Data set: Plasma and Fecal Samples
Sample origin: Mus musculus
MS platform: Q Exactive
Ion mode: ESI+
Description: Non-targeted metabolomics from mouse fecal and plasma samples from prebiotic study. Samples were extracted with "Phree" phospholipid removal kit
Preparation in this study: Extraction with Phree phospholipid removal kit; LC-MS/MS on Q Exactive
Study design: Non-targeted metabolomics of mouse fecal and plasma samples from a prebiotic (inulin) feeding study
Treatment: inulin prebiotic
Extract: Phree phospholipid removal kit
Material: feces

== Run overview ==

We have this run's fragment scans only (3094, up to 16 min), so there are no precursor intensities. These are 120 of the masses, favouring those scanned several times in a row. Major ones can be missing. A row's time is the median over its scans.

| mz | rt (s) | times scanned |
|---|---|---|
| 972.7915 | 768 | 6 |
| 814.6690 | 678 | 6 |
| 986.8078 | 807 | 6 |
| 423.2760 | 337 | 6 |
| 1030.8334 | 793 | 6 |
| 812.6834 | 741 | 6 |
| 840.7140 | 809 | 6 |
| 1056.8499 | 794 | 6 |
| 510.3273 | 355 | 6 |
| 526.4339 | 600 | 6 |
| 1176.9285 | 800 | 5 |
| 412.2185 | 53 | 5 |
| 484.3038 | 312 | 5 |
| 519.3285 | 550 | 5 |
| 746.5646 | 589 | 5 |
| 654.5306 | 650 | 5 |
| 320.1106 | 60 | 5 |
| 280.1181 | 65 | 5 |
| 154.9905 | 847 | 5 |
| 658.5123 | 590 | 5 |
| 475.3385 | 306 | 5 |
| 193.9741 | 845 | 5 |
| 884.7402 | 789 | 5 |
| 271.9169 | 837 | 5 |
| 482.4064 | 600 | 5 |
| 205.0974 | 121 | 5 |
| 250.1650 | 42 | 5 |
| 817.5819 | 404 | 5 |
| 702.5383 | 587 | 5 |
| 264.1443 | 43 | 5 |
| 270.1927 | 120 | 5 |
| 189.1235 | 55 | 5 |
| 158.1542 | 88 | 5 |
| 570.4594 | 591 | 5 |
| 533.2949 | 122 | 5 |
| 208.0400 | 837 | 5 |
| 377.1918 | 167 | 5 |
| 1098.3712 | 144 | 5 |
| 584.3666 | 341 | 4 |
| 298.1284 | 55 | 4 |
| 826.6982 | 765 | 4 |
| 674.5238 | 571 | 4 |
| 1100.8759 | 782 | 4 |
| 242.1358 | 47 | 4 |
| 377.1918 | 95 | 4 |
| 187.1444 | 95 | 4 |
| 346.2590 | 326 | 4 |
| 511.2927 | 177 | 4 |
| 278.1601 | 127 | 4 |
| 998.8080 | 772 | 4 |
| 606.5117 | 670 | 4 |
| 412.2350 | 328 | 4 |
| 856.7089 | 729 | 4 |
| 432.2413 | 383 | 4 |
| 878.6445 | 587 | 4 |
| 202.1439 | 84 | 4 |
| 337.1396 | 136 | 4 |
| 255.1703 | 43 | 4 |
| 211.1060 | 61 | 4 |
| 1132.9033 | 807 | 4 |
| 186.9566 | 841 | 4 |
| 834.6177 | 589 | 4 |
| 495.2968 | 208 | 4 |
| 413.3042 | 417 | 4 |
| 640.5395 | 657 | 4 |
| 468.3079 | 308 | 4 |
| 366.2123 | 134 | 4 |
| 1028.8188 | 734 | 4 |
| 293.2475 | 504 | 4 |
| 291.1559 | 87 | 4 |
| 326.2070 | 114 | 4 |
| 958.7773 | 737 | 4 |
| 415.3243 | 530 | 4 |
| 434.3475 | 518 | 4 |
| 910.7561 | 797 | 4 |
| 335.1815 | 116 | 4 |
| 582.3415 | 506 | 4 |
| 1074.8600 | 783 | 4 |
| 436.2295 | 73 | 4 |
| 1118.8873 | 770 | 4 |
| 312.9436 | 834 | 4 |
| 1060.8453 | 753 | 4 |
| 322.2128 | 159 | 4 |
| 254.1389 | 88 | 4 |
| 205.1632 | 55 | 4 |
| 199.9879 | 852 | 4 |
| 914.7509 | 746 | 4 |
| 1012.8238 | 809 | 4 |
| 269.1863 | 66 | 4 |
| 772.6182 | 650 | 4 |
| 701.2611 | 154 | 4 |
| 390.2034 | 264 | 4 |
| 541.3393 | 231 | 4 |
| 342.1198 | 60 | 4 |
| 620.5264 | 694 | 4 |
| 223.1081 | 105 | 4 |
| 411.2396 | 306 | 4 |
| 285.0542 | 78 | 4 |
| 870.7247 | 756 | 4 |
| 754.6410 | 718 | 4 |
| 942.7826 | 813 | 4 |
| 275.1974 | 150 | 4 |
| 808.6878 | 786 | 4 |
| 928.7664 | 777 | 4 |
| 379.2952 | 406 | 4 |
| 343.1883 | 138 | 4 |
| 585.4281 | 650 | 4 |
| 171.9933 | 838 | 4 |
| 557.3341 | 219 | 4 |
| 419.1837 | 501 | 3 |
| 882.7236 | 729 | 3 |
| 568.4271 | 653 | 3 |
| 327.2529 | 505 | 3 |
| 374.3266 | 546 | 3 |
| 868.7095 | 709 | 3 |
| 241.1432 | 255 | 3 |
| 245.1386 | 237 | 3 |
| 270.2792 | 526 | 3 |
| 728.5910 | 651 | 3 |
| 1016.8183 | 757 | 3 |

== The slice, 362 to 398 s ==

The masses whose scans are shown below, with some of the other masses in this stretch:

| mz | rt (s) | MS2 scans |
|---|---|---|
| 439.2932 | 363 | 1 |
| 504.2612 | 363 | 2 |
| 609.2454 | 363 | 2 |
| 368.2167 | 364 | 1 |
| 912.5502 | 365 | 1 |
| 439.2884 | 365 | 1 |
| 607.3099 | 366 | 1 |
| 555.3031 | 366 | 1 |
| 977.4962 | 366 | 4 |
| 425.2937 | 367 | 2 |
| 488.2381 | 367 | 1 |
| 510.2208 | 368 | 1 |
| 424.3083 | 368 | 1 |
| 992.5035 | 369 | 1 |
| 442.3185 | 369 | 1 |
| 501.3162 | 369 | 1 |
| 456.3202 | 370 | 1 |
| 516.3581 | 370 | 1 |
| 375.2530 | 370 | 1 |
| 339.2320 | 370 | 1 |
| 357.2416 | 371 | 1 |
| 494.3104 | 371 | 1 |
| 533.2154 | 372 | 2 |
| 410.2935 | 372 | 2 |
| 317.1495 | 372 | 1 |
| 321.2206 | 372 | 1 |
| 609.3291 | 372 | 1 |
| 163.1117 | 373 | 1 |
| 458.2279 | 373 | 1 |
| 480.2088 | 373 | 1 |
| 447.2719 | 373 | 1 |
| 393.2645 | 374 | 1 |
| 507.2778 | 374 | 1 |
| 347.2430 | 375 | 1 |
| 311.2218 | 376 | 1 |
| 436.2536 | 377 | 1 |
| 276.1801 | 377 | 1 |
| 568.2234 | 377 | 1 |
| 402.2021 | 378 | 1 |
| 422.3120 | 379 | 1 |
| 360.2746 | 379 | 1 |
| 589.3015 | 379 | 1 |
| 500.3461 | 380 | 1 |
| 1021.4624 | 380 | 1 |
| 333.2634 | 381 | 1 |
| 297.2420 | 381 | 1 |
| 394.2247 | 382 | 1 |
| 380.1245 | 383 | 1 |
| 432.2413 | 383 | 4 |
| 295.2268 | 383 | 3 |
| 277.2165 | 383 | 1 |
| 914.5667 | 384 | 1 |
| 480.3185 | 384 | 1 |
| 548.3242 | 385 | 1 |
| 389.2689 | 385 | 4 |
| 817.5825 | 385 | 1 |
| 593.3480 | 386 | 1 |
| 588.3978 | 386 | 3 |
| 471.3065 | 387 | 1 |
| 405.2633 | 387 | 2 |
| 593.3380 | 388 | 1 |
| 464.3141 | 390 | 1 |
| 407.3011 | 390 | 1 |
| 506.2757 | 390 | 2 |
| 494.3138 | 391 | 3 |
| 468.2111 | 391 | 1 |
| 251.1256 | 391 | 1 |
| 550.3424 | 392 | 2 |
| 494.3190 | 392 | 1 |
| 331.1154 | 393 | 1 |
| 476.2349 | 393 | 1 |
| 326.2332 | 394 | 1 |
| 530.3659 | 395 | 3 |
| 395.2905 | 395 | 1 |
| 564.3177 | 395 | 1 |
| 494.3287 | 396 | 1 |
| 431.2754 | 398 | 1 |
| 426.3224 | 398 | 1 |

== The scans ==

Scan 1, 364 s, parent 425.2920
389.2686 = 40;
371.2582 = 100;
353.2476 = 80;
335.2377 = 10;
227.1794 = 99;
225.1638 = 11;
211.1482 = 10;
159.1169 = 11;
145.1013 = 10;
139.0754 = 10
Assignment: Likely formula C24H40O6 ([M+H]+, ion C24H41O6+). Class: Steroids and steroid derivatives.
Possible structures for C24H40O6 [M+H]+ (probability): CC(CCC(=O)O)C1CCC2C3C(O)C(O)C4CC(O)CCC4(C)C3CC(O)C12C 17% | CC(CCC(=O)O)C1(O)CCC2C3C(O)CC4CC(O)CCC4(C)C3CC(O)C21C 12% | CC(CCC(=O)O)C1C(O)CC2C3C(O)CC4CC(O)CCC4(C)C3CC(O)C21C 8% | 1beta-Hydroxycholic acid, CC(CCC(=O)O)C1CCC2C3C(O)CC4CC(O)CC(O)C4(C)C3CC(O)C12C 8% | other 55%
Annotated peaks: 139.0754 C8H11O2+ | 145.1013 C11H13+ | 159.1169 C12H15+ | 211.1482 C16H19+ | 225.1638 C17H21+ | 227.1794 C17H23+ | 335.2377 C24H31O+ | 353.2476 C24H33O2+ | 371.2582 C24H35O3+ (3 H2O lost) | 389.2686 C24H37O4+ (2 H2O lost)

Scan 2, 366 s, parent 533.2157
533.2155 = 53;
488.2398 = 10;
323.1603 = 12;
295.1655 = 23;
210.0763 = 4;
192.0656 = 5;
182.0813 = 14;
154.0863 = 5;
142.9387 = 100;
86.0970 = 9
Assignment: Small ions: 154.0863 C8H12NO2+, 86.0970 C5H12N+. Formula: undetermined. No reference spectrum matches.

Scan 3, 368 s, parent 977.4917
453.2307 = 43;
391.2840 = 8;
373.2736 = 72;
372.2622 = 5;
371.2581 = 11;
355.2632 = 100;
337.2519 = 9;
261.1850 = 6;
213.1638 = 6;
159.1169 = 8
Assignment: The ion is C48H81O16S2+. Class: Steroids and steroid derivatives.
Possible structures for C24H40O8S [2M+H]+ (probability): Cholic acid 3-sulfate, CC(CCC(=O)O)C1CCC2C3C(O)CC4CC(OS(=O)(=O)O)CCC4(C)C3CC(O)C12C 13% | other 87%
Annotated peaks: 159.1169 C12H15+ | 213.1638 C16H21+ | 261.1850 C17H25O2+ | 337.2519 C24H33O+ | 355.2632 C24H35O2+ | 371.2581 C24H35O3+ | 373.2736 C24H37O3+ | 391.2840 C24H39O4+

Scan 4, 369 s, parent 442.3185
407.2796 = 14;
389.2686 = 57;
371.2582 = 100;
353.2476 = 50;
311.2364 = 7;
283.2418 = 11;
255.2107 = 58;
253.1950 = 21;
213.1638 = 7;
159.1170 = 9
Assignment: Comes out with scan 1, and together they fit one molecule, C24H40O6, as [M+H]+ there and [M+NH4]+ here. The ion is then C24H44NO6+.
Possible structures for C24H40O6 [M+NH4]+ (probability): 1b,3a,7b-Trihydroxy-5b-cholanoic acid, CC12CCC3C(C(O)CC4CC(O)CC(O)C43C)C1CCC2C(O)CCCC(=O)O 5% | CC(CC(O)C(=O)O)C1CC(O)C2C3C(O)CC4CC(O)CCC4(C)C3CCC12C 4% | CC(C(O)CC(=O)O)C1CCC2C3C(O)CC4CC(O)CCC4(C)C3CC(O)C12C 3% | other 88%
Annotated peaks: 159.1170 C12H15+ | 213.1638 C16H21+ | 283.2418 C21H31+ | 311.2364 C22H31O+ | 353.2476 C24H33O2+ | 371.2582 C24H35O3+ | 389.2686 C24H37O4+ (2 H2O + NH3 lost) | 407.2796 C24H39O5+ (H2O + NH3 lost)

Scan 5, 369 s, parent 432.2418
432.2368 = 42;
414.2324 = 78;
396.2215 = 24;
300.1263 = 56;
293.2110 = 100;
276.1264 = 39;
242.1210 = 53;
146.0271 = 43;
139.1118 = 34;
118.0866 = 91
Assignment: Likely formula C21H37NO6S ([M+H]+, ion C21H38NO6S+). A better scan would help confirm this.
Possible structures for C21H37NO6S [M+H]+ (probability): CCCCCC(O)C(C=CC(=O)CCCCCCCC(=O)O)SCC(N)C(=O)O (in silico) 9% | CCCCCC1OC1C(CC(=O)CCCCCCCC(=O)O)SCC(N)C(=O)O (in silico) 5% | other 86%
Annotated peaks: 118.0866 C5H12NO2+ | 139.1118 C9H15O+ | 146.0271 C5H8NO2S+ | 242.1210 C12H20NO2S+ | 276.1264 C12H22NO4S+ | 293.2110 C18H29O3+ | 300.1263 C14H22NO4S+ | 396.2215 C21H34NO4S+ (2 H2O lost) | 414.2324 C21H36NO5S+ (H2O lost)

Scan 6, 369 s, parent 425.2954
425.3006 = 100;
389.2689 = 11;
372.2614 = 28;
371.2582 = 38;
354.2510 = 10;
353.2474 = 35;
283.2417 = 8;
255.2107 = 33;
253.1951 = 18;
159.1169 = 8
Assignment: Small ions: 159.1169 C12H15+. Formula: undetermined. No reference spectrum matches.

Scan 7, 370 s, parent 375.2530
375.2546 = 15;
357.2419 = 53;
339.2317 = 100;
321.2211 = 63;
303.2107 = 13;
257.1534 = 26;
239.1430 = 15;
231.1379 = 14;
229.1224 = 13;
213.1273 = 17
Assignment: Level 3: related to the [M+H-H2O]+ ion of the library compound, CC(C=CC(=O)O)C1CCC2C3C(O)C(O)C4CC(O)CCC4(C)C3CCC12C, with -CH2 (-14.0157 Da). That gives C23H35O4+. The link is tentative.
Annotated peaks: 213.1273 C15H17O+ | 229.1224 C15H17O2+ | 231.1379 C15H19O2+ | 257.1534 C17H21O2+ | 303.2107 C23H27+ | 321.2211 C23H29O+ (3 H2O lost) | 339.2317 C23H31O2+ (2 H2O lost) | 357.2419 C23H33O3+ (H2O lost) | 375.2546 C23H35O4+ precursor

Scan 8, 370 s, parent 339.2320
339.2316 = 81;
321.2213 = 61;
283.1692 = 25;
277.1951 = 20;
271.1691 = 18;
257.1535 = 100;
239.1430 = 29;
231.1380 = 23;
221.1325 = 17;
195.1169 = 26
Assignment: Ion formula probably C23H31O2+.
Annotated peaks: 195.1169 C15H15+ | 221.1325 C17H17+ | 231.1380 C15H19O2+ | 239.1430 C17H19O+ | 257.1535 C17H21O2+ (C6H10 lost) | 271.1691 C18H23O2+ (C5H8 lost) | 277.1951 C21H25+ (C2H6O2 lost) | 283.1692 C19H23O2+ (C4H8 lost) | 321.2213 C23H29O+ (H2O lost) | 339.2316 C23H31O2+ precursor

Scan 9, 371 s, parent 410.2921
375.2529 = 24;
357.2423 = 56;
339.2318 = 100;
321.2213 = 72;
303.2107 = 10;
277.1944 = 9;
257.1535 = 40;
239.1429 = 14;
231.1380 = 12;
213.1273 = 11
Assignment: Likely formula C23H36O5 ([M+NH4]+, ion C23H40NO5+). Class: Steroids and steroid derivatives.
Possible structures for C23H36O5 [M+NH4]+ (probability): CC(CC(=O)O)C1CCC2C3C(=O)CC4CC(O)CCC4(C)C3CC(O)C12C 48% | CC12CCC(O)CC1CC(=O)C1C2CC(O)C2(C)C(CCCC(=O)O)CCC12 5% | CC(CCC(=O)O)C1CCC2C3C(O)CC4CC(O)CCC4(C)C3CC3OC312 4% | other 43%
Annotated peaks: 213.1273 C15H17O+ | 277.1944 C21H25+ | 321.2213 C23H29O+ | 339.2318 C23H31O2+ | 357.2423 C23H33O3+ (2 H2O + NH3 lost) | 375.2529 C23H35O4+ (H2O + NH3 lost)

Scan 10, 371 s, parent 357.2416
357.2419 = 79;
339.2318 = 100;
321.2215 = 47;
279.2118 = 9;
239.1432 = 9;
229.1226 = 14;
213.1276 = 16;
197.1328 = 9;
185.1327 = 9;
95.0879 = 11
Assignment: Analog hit: 9-acetyl-17-hydroxy-10,14-dimethyl-20-oxahexacyclo[11.9.0.0<2,10>.0<4,9>.0<14, 19>.0<19,21>]docosane | CC(=O)C12CCCCC1CC1C3CC4OC45CC(O)CCC5(C)C3CCC12C | [M+H]+ | delta -30.0470 | -C2H6. Ion C23H33O3+, neutral C23H32O3. Treat the relationship as a lead only.
Annotated peaks: 185.1327 C14H17+ | 197.1328 C15H17+ | 279.2118 C21H27+ (C2H6O3 lost) | 321.2215 C23H29O+ (2 H2O lost) | 339.2318 C23H31O2+ (H2O lost) | 357.2419 C23H33O3+ precursor

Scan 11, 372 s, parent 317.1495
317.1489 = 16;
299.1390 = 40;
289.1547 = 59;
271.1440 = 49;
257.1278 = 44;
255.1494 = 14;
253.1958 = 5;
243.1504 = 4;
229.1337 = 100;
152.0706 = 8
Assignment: Likely formula C17H20N2O4 ([M+H]+, ion C17H21N2O4+). Class: Tetrapyrroles and derivatives.
Possible structures for C17H20N2O4 [M+H]+ (probability): CCC1=C(C)C(=O)NC1=Cc1[nH]c(C=O)c(CCC(=O)O)c1C (in silico) 11% | CCC1=C(C)C(=Cc2[nH]c(C=O)c(CCC(=O)O)c2C)NC1=O (in silico) 5% | other 84%
Annotated peaks: 152.0706 C8H10NO2+ | 229.1337 C14H17N2O+ (C3H4O3 lost) | 243.1504 C15H19N2O+ (C2H2O3 lost) | 255.1494 C16H19N2O+ (CH2O3 lost) | 257.1278 C15H17N2O2+ (C2H4O2 lost) | 271.1440 C16H19N2O2+ (CH2O2 lost) | 289.1547 C16H21N2O3+ (CO lost) | 299.1390 C17H19N2O3+ (H2O lost) | 317.1489 C17H21N2O4+ precursor

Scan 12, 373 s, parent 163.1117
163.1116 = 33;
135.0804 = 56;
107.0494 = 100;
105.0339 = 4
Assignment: The ion is C11H15O+.
Possible structures for C11H16O2 [M+H-H2O]+ (probability): 1-(4-ethoxyphenyl)propan-1-ol, CCOc1ccc(C(O)CC)cc1 18% | other 82%
Annotated peaks: 105.0339 C7H5O+ (C4H10 lost) | 107.0494 C7H7O+ (C4H8 lost) | 135.0804 C9H11O+ (C2H4 lost) | 163.1116 C11H15O+ precursor

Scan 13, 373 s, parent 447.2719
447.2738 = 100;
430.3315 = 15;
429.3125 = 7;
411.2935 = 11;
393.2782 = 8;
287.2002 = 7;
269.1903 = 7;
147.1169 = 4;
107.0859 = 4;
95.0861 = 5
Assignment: Small ions: 147.1169 C11H15+, 107.0859 C8H11+, 95.0861 C7H11+. Formula: undetermined. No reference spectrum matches.

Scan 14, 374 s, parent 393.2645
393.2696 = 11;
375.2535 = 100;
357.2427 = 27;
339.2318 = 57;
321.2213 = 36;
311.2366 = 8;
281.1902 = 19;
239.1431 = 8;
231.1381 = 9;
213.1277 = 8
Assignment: Likely formula C23H36O5 ([M+H]+, ion C23H37O5+).
Possible structures for C23H36O5 [M+H]+ (probability): CC(CC(=O)O)C1CCC2C3C(=O)CC4CC(O)CCC4(C)C3CC(O)C12C 17% | 20,22-dihydrodigoxigenin, CC12CCC(O)CC1CCC1C2CC(O)C2(C)C(C3COC(=O)C3)CCC12O 12% | other 71%
Annotated peaks: 213.1277 C15H17O+ | 231.1381 C15H19O2+ | 281.1902 C20H25O+ | 311.2366 C22H31O+ | 321.2213 C23H29O+ | 339.2318 C23H31O2+ (3 H2O lost) | 357.2427 C23H33O3+ (2 H2O lost) | 375.2535 C23H35O4+ (H2O lost)

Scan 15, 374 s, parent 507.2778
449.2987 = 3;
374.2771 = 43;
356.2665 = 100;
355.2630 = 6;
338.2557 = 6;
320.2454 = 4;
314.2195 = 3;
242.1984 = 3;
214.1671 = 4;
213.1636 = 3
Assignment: Formula: undetermined. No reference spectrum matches.

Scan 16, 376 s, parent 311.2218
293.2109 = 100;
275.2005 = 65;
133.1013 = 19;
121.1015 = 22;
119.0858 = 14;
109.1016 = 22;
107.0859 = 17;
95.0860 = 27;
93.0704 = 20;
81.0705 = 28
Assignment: The ion is C18H31O4+.
Annotated peaks: 81.0705 C6H9+ | 93.0704 C7H9+ | 95.0860 C7H11+ | 107.0859 C8H11+ | 109.1016 C8H13+ | 119.0858 C9H11+ | 121.1015 C9H13+ | 133.1013 C10H13+ | 275.2005 C18H27O2+ (2 H2O lost) | 293.2109 C18H29O3+ (H2O lost)

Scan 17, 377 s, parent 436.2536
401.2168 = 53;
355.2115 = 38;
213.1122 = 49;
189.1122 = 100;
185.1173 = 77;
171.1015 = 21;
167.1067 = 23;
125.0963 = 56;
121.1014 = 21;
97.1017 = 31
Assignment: Likely formula C20H34O9 ([M+NH4]+, ion C20H38NO9+).
Annotated peaks: 97.1017 C7H13+ | 121.1014 C9H13+ | 125.0963 C8H13O+ | 167.1067 C10H15O2+ | 171.1015 C9H15O3+ | 185.1173 C10H17O3+ | 189.1122 C9H17O4+ | 213.1122 C11H17O4+ | 355.2115 C19H31O6+ | 401.2168 C20H33O8+ (H2O + NH3 lost)

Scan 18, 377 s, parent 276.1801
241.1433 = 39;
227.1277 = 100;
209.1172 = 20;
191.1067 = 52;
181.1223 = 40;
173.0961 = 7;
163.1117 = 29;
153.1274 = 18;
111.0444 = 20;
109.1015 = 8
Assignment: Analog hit: 4-Oxododecanedioic acid | O=C(O)CCCCCCCC(=O)CCC(=O)O | [M+NH4]+ | delta +14.0157 | +CH2. So [M+NH4]+ of C13H22O5. The formula is firmer than the structure.
Annotated peaks: 109.1015 C8H13+ | 111.0444 C6H7O2+ | 153.1274 C10H17O+ | 163.1117 C11H15O+ | 173.0961 C12H13O+ | 181.1223 C11H17O2+ | 191.1067 C12H15O2+ | 209.1172 C12H17O3+ | 227.1277 C12H19O4+ | 241.1433 C13H21O4+ (H2O + NH3 lost)

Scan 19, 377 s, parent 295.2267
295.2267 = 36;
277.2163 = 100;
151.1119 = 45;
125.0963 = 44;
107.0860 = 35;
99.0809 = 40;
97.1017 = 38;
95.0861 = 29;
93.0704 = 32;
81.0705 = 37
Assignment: The ion is C18H31O3+.
Annotated peaks: 81.0705 C6H9+ | 93.0704 C7H9+ | 95.0861 C7H11+ | 97.1017 C7H13+ | 99.0809 C6H11O+ | 107.0860 C8H11+ | 125.0963 C8H13O+ | 151.1119 C10H15O+ | 277.2163 C18H29O2+ (H2O lost) | 295.2267 C18H31O3+ precursor

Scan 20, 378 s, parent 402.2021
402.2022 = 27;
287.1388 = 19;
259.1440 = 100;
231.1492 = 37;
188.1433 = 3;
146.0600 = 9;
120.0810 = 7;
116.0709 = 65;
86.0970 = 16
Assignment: Likely formula C21H27N3O5 ([M+H]+, ion C21H28N3O5+). Class: Carboxylic acids and derivatives.
Annotated peaks: 86.0970 C5H12N+ | 116.0709 C5H10NO2+ | 120.0810 C8H10N+ | 146.0600 C9H8NO+ | 231.1492 C14H19N2O+ | 259.1440 C15H19N2O2+ | 287.1388 C16H19N2O3+ | 402.2022 C21H28N3O5+ precursor

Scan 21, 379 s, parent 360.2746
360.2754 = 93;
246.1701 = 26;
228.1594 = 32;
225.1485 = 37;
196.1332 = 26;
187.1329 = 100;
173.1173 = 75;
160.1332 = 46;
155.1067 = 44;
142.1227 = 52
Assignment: Likely formula C19H37NO5 ([M+H]+, ion C19H38NO5+). Class: Fatty Acyls.
Annotated peaks: 142.1227 C8H16NO+ | 155.1067 C9H15O2+ | 160.1332 C8H18NO2+ | 173.1173 C9H17O3+ | 187.1329 C10H19O3+ | 196.1332 C11H18NO2+ | 228.1594 C12H22NO3+ | 246.1701 C12H24NO4+ | 360.2754 C19H38NO5+ precursor

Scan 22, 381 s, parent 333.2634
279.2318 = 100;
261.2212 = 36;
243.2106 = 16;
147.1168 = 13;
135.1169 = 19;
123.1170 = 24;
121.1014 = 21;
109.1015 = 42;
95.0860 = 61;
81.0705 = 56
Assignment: Likely formula C18H36O5 ([M+H]+, ion C18H37O5+). Class: Fatty Acyls.
Annotated peaks: 81.0705 C6H9+ | 95.0860 C7H11+ | 109.1015 C8H13+ | 121.1014 C9H13+ | 123.1170 C9H15+ | 135.1169 C10H15+ | 147.1168 C11H15+ | 243.2106 C18H27+ | 261.2212 C18H29O+ | 279.2318 C18H31O2+ (3 H2O lost)

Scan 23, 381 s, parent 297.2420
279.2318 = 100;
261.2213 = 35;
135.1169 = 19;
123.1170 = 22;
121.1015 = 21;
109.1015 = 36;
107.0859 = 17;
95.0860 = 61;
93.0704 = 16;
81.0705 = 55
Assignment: The ion is C18H33O3+.
Annotated peaks: 81.0705 C6H9+ | 93.0704 C7H9+ | 95.0860 C7H11+ | 107.0859 C8H11+ | 109.1015 C8H13+ | 121.1015 C9H13+ | 123.1170 C9H15+ | 135.1169 C10H15+ | 261.2213 C18H29O+ (2 H2O lost) | 279.2318 C18H31O2+ (H2O lost)

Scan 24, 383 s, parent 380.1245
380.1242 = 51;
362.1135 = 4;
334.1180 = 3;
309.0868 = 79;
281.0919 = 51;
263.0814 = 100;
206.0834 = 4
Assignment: Likely formula C20H17N3O5 ([M+H]+, ion C20H18N3O5+).
Possible structures for C20H17N3O5 [M+H]+ (probability): CC(NC(=O)c1cc2c([nH]c3ccccc32)c(-c2ccc(CO)o2)n1)C(=O)O (in silico) 20% | other 80%
Annotated peaks: 263.0814 C16H11N2O2+ | 281.0919 C16H13N2O3+ (C4H5NO2 lost) | 309.0868 C17H13N2O4+ (C3H5NO lost) | 362.1135 C20H16N3O4+ (H2O lost) | 380.1242 C20H18N3O5+ precursor

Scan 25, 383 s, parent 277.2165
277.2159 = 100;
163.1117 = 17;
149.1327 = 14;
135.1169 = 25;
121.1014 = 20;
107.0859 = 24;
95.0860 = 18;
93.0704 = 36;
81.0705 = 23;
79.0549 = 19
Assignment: The ion is C18H29O2+. Possibly formed in the source.
Annotated peaks: 79.0549 C6H7+ | 81.0705 C6H9+ | 93.0704 C7H9+ | 95.0860 C7H11+ | 107.0859 C8H11+ | 121.1014 C9H13+ | 135.1169 C10H15+ | 149.1327 C11H17+ | 163.1117 C11H15O+ | 277.2159 C18H29O2+ precursor

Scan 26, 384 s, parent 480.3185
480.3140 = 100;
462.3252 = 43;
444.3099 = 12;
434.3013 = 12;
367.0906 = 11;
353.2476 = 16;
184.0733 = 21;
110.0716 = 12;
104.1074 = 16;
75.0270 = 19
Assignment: Small ions: 110.0716 C5H8N3+, 104.1074 C5H14NO+. Often a marker: 110.0716 (histidine immonium), 104.1074 (choline); isomers are possible. Formula: undetermined. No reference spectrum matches.

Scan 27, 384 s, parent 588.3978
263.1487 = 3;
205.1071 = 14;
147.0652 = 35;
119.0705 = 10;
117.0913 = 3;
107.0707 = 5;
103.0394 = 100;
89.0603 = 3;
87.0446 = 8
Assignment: Ion formula probably C27H58NO12+.
Annotated peaks: 87.0446 C4H7O2+ | 103.0394 C4H7O3+ | 107.0707 C4H11O3+ | 119.0705 C5H11O3+ | 147.0652 C6H11O4+ | 205.1071 C9H17O5+

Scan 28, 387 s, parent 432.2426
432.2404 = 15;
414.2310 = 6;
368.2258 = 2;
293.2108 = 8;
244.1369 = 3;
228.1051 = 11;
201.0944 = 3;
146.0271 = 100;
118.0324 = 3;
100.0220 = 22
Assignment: Likely formula C21H37NO6S ([M+H]+, ion C21H38NO6S+). A better scan would help confirm this.
Possible structures for C21H37NO6S [M+H]+ (probability): CCCCCC(O)C(C=CC(=O)CCCCCCCC(=O)O)SCC(N)C(=O)O (in silico) 10% | CCCCCC1OC1C(CC(=O)CCCCCCCC(=O)O)SCC(N)C(=O)O (in silico) 6% | other 84%
Annotated peaks: 100.0220 C4H6NS+ | 146.0271 C5H8NO2S+ | 228.1051 C11H18NO2S+ | 293.2108 C18H29O3+ | 414.2310 C21H36NO5S+ (H2O lost) | 432.2404 C21H38NO6S+ precursor

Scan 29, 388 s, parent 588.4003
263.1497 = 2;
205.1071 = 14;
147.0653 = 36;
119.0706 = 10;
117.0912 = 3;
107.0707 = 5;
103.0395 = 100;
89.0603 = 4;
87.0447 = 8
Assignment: Small ions: 119.0706 C5H11O3+, 103.0395 C4H7O3+, 87.0447 C4H7O2+. Candidate ion formulas, none certain: C33H54N3O6+, score 0.33. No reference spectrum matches.

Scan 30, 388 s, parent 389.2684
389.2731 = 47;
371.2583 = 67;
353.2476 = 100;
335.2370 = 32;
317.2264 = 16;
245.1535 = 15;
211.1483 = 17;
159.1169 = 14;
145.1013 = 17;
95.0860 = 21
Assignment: The ion is C24H37O4+. Class: Steroids and steroid derivatives.
Annotated peaks: 95.0860 C7H11+ | 145.1013 C11H13+ | 159.1169 C12H15+ | 211.1483 C16H19+ | 245.1535 C16H21O2+ | 317.2264 C24H29+ | 335.2370 C24H31O+ (3 H2O lost) | 353.2476 C24H33O2+ (2 H2O lost) | 371.2583 C24H35O3+ (H2O lost) | 389.2731 C24H37O4+ precursor

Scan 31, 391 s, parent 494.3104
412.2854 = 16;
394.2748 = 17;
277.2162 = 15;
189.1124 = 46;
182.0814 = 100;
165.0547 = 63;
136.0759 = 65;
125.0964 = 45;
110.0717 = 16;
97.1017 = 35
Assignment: Likely formula C27H43NO7 ([M+H]+, ion C27H44NO7+). Class: Carboxylic acids and derivatives.
Annotated peaks: 97.1017 C7H13+ | 125.0964 C8H13O+ | 136.0759 C8H10NO+ | 165.0547 C9H9O3+ | 182.0814 C9H12NO3+ | 189.1124 C9H17O4+ | 277.2162 C18H29O2+ | 394.2748 C26H36NO2+ | 412.2854 C26H38NO3+

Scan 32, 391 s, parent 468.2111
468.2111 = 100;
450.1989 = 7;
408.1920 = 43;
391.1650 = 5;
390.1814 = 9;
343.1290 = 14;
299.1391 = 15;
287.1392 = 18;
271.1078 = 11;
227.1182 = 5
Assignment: Likely formula C25H29N3O6 ([M+H]+, ion C25H30N3O6+). Class: Tetrapyrroles and derivatives.
Possible structures for C25H29N3O6 [M+H]+ (probability): CCC1=C(C)C(=Cc2[nH]c(C=C3NC(=O)C(C)=C3CCC(=O)O)c(CCC(=O)O)c2C)NC1=O (in silico) 10% | CCC1=C(C)C(=O)NC1=Cc1[nH]c(C=C2NC(=O)C(C)=C2CCC(=O)O)c(CCC(=O)O)c1C (in silico) 3% | other 87%
Annotated peaks: 227.1182 C14H15N2O+ | 271.1078 C15H15N2O3+ | 287.1392 C16H19N2O3+ | 299.1391 C17H19N2O3+ | 343.1290 C18H19N2O5+ | 390.1814 C23H24N3O3+ (C2H6O3 lost) | 391.1650 C23H23N2O4+ (C2H7NO2 lost) | 408.1920 C23H26N3O4+ (C2H4O2 lost) | 468.2111 C25H30N3O6+ precursor

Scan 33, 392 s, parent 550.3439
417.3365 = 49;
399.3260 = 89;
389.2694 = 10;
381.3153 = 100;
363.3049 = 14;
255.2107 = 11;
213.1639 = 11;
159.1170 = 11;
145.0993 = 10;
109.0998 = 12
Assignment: Likely formula C27H48O8S ([M+NH4]+, ion C27H52NO8S+).

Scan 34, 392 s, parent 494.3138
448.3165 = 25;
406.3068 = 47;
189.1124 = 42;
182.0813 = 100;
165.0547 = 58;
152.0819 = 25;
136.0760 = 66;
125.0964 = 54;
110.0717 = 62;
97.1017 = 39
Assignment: Likely formula C27H43NO7 ([M+H]+, ion C27H44NO7+). Class: Carboxylic acids and derivatives. A better scan would help confirm this.
Annotated peaks: 97.1017 C7H13+ | 125.0964 C8H13O+ | 136.0760 C8H10NO+ | 165.0547 C9H9O3+ | 182.0813 C9H12NO3+ | 189.1124 C9H17O4+ | 406.3068 C25H42O4+•

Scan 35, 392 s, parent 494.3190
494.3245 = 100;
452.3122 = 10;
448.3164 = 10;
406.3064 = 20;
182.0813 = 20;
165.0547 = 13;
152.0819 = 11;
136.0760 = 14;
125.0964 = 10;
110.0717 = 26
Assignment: Small ions: 152.0819 C7H10N3O+, 136.0760 C8H10NO+, 125.0964 C8H13O+. Often a marker: 136.0760 (tyrosine immonium); isomers are possible. Formula: undetermined. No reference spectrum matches.

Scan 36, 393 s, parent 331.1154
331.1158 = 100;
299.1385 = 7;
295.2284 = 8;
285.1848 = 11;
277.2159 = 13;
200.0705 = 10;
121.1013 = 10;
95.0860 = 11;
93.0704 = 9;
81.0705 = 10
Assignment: Ion formula probably C16H20NaO6+.
Annotated peaks: 81.0705 C6H9+ | 93.0704 C7H9+ | 95.0860 C7H11+ | 121.1013 C9H13+ | 331.1158 C16H20NaO6+ precursor

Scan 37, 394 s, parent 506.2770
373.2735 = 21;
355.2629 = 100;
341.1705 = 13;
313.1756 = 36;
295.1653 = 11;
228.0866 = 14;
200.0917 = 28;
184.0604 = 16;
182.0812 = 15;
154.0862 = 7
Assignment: Ion formula probably C24H44NO8S+.

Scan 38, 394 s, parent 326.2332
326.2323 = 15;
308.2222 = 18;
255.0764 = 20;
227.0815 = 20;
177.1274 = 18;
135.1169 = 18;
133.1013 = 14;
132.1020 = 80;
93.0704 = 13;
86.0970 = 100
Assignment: The ion is C18H32NO4+. Class: Carboxylic acids and derivatives.
Possible structures for C18H31NO4 [M+H]+ (probability): N-<9,10-dihydrojasmonoyl>-(S)-isoleucine, CCCCCC1C(=O)CCC1CC(=O)NC(C(=O)O)C(C)CC 21% | other 79%
Annotated peaks: 86.0970 C5H12N+ | 93.0704 C7H9+ | 132.1020 C6H14NO2+ | 133.1013 C10H13+ | 135.1169 C10H15+ | 177.1274 C12H17O+ | 308.2222 C18H30NO3+ (H2O lost) | 326.2323 C18H32NO4+ precursor

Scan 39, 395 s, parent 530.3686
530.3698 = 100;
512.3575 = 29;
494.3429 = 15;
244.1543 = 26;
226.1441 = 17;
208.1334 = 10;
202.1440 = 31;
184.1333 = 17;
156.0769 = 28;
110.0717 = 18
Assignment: Ion formula probably C28H52NO8+. A better scan would help confirm this.
Annotated peaks: 184.1333 C10H18NO2+ | 202.1440 C10H20NO3+ | 208.1334 C12H18NO2+ | 226.1441 C12H20NO3+ | 244.1543 C12H22NO4+ | 512.3575 C28H50NO7+ (H2O lost) | 530.3698 C28H52NO8+ precursor

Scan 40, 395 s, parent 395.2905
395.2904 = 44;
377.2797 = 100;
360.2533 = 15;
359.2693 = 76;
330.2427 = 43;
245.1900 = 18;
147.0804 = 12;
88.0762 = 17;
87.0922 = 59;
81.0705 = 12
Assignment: The ion is C22H39N2O4+.
Annotated peaks: 81.0705 C6H9+ | 87.0922 C4H11N2+ | 88.0762 C4H10NO+ | 147.0804 C10H11O+ | 245.1900 C17H25O+ | 330.2427 C21H32NO2+ | 359.2693 C22H35N2O2+ (2 H2O lost) | 360.2533 C22H34NO3+ (H2O + NH3 lost) | 377.2797 C22H37N2O3+ (H2O lost) | 395.2904 C22H39N2O4+ precursor

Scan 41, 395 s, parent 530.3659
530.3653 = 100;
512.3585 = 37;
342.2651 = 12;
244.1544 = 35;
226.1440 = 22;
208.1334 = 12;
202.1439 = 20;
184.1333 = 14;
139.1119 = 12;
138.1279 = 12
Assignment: Small ions: 139.1119 C9H15O+, 138.1279 C9H16N+. Formula: undetermined. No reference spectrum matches.

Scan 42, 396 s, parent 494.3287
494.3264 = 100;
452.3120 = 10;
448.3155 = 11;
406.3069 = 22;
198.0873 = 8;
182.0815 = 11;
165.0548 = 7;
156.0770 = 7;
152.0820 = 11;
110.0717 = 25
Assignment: Small ions: 156.0770 C6H10N3O2+, 152.0820 C7H10N3O+. Formula: undetermined. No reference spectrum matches.

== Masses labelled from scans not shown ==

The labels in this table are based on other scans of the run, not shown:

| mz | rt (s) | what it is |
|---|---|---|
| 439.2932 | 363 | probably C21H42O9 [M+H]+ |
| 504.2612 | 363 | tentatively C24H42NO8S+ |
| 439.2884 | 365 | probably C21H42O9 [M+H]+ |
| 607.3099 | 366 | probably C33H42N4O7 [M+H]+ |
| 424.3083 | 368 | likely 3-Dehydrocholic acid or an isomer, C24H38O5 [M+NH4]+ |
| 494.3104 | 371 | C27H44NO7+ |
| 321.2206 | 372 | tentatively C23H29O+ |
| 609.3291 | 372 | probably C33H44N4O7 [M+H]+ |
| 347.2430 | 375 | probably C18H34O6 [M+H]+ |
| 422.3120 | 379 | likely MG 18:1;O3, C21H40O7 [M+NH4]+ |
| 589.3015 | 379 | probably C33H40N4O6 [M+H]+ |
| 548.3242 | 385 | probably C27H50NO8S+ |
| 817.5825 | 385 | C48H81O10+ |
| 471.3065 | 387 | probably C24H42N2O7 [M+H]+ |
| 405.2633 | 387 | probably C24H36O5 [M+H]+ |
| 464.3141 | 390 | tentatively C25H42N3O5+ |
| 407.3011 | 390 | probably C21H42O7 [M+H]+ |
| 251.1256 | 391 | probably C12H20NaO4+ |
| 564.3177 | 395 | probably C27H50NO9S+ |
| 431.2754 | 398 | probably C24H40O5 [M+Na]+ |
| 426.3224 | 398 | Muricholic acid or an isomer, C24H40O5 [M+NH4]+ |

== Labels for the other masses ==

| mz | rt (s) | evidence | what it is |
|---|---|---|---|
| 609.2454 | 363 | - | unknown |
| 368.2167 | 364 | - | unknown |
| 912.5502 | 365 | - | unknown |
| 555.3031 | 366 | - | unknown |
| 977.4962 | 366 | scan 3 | C48H81O16S2+ |
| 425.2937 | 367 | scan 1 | probably C24H40O6 [M+H]+ |
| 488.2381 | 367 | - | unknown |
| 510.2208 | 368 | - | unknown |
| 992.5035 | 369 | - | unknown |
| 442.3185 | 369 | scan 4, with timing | probably [M+NH4]+ of the molecule that gives 425.2937 (C24H40O6) |
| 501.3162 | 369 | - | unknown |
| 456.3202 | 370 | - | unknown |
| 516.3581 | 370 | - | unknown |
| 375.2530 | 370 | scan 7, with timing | probably [M+H-H2O]+ of the molecule that gives 393.2645 (C23H36O5) |
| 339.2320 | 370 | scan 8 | tentatively C23H31O2+ |
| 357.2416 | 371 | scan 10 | probably C23H32O3 [M+H]+ |
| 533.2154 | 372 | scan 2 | unknown |
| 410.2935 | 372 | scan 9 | probably C23H36O5 [M+NH4]+ |
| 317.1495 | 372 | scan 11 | probably C17H20N2O4 [M+H]+ |
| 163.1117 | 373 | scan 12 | C11H15O+ |
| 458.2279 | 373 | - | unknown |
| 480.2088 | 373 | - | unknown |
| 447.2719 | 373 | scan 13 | unknown |
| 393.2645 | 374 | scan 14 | probably C23H36O5 [M+H]+ |
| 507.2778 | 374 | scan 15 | unknown |
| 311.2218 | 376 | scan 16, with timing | probably [M+H-2H2O]+ of the molecule that gives 347.2430 (C18H34O6) |
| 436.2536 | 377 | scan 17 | probably C20H34O9 [M+NH4]+ |
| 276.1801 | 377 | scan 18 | probably C13H22O5 [M+NH4]+ |
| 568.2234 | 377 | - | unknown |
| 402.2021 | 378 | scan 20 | probably C21H27N3O5 [M+H]+ |
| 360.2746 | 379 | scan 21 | probably C19H37NO5 [M+H]+ |
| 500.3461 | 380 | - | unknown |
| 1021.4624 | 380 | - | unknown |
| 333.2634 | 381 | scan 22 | probably C18H36O5 [M+H]+ |
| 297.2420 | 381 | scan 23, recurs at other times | C18H33O3+ (perhaps background, or a peak's tail) |
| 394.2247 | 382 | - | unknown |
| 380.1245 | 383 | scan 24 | probably C20H17N3O5 [M+H]+ |
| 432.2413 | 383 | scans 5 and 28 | probably C21H37NO6S [M+H]+ |
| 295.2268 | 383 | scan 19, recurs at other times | C18H31O3+ (perhaps background, or a peak's tail) |
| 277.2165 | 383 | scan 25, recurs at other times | C18H29O2+ (perhaps background, or a peak's tail) |
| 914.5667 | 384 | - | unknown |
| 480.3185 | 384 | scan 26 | unknown |
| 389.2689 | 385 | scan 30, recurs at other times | C24H37O4+ (perhaps background, or a peak's tail) |
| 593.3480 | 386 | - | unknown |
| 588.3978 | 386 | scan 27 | tentatively C27H58NO12+ |
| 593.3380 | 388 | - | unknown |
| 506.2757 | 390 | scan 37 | tentatively C24H44NO8S+ |
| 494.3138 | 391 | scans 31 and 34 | probably C27H43NO7 [M+H]+ |
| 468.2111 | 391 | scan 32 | probably C25H29N3O6 [M+H]+ |
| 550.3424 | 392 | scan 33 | probably C27H48O8S [M+NH4]+ |
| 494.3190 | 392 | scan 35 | unknown |
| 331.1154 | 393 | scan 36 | tentatively C16H20NaO6+ |
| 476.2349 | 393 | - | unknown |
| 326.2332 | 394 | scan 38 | C18H32NO4+ |
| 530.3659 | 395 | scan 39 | tentatively C28H52NO8+ |
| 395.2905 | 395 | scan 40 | C22H39N2O4+ |
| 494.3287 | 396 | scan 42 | unknown |

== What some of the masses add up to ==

- At 367 s, 2 masses probably come from one molecule, C24H40O6: 425.2937 [M+H]+ and 442.3185 [M+NH4]+.
- At 374 s, 2 masses probably come from one molecule, C23H36O5: 393.2645 [M+H]+ and 375.2530 [M+H-H2O]+.
- At 375 s, 2 masses probably come from one molecule, C18H34O6: 347.2430 [M+H]+ and 311.2218 [M+H-2H2O]+.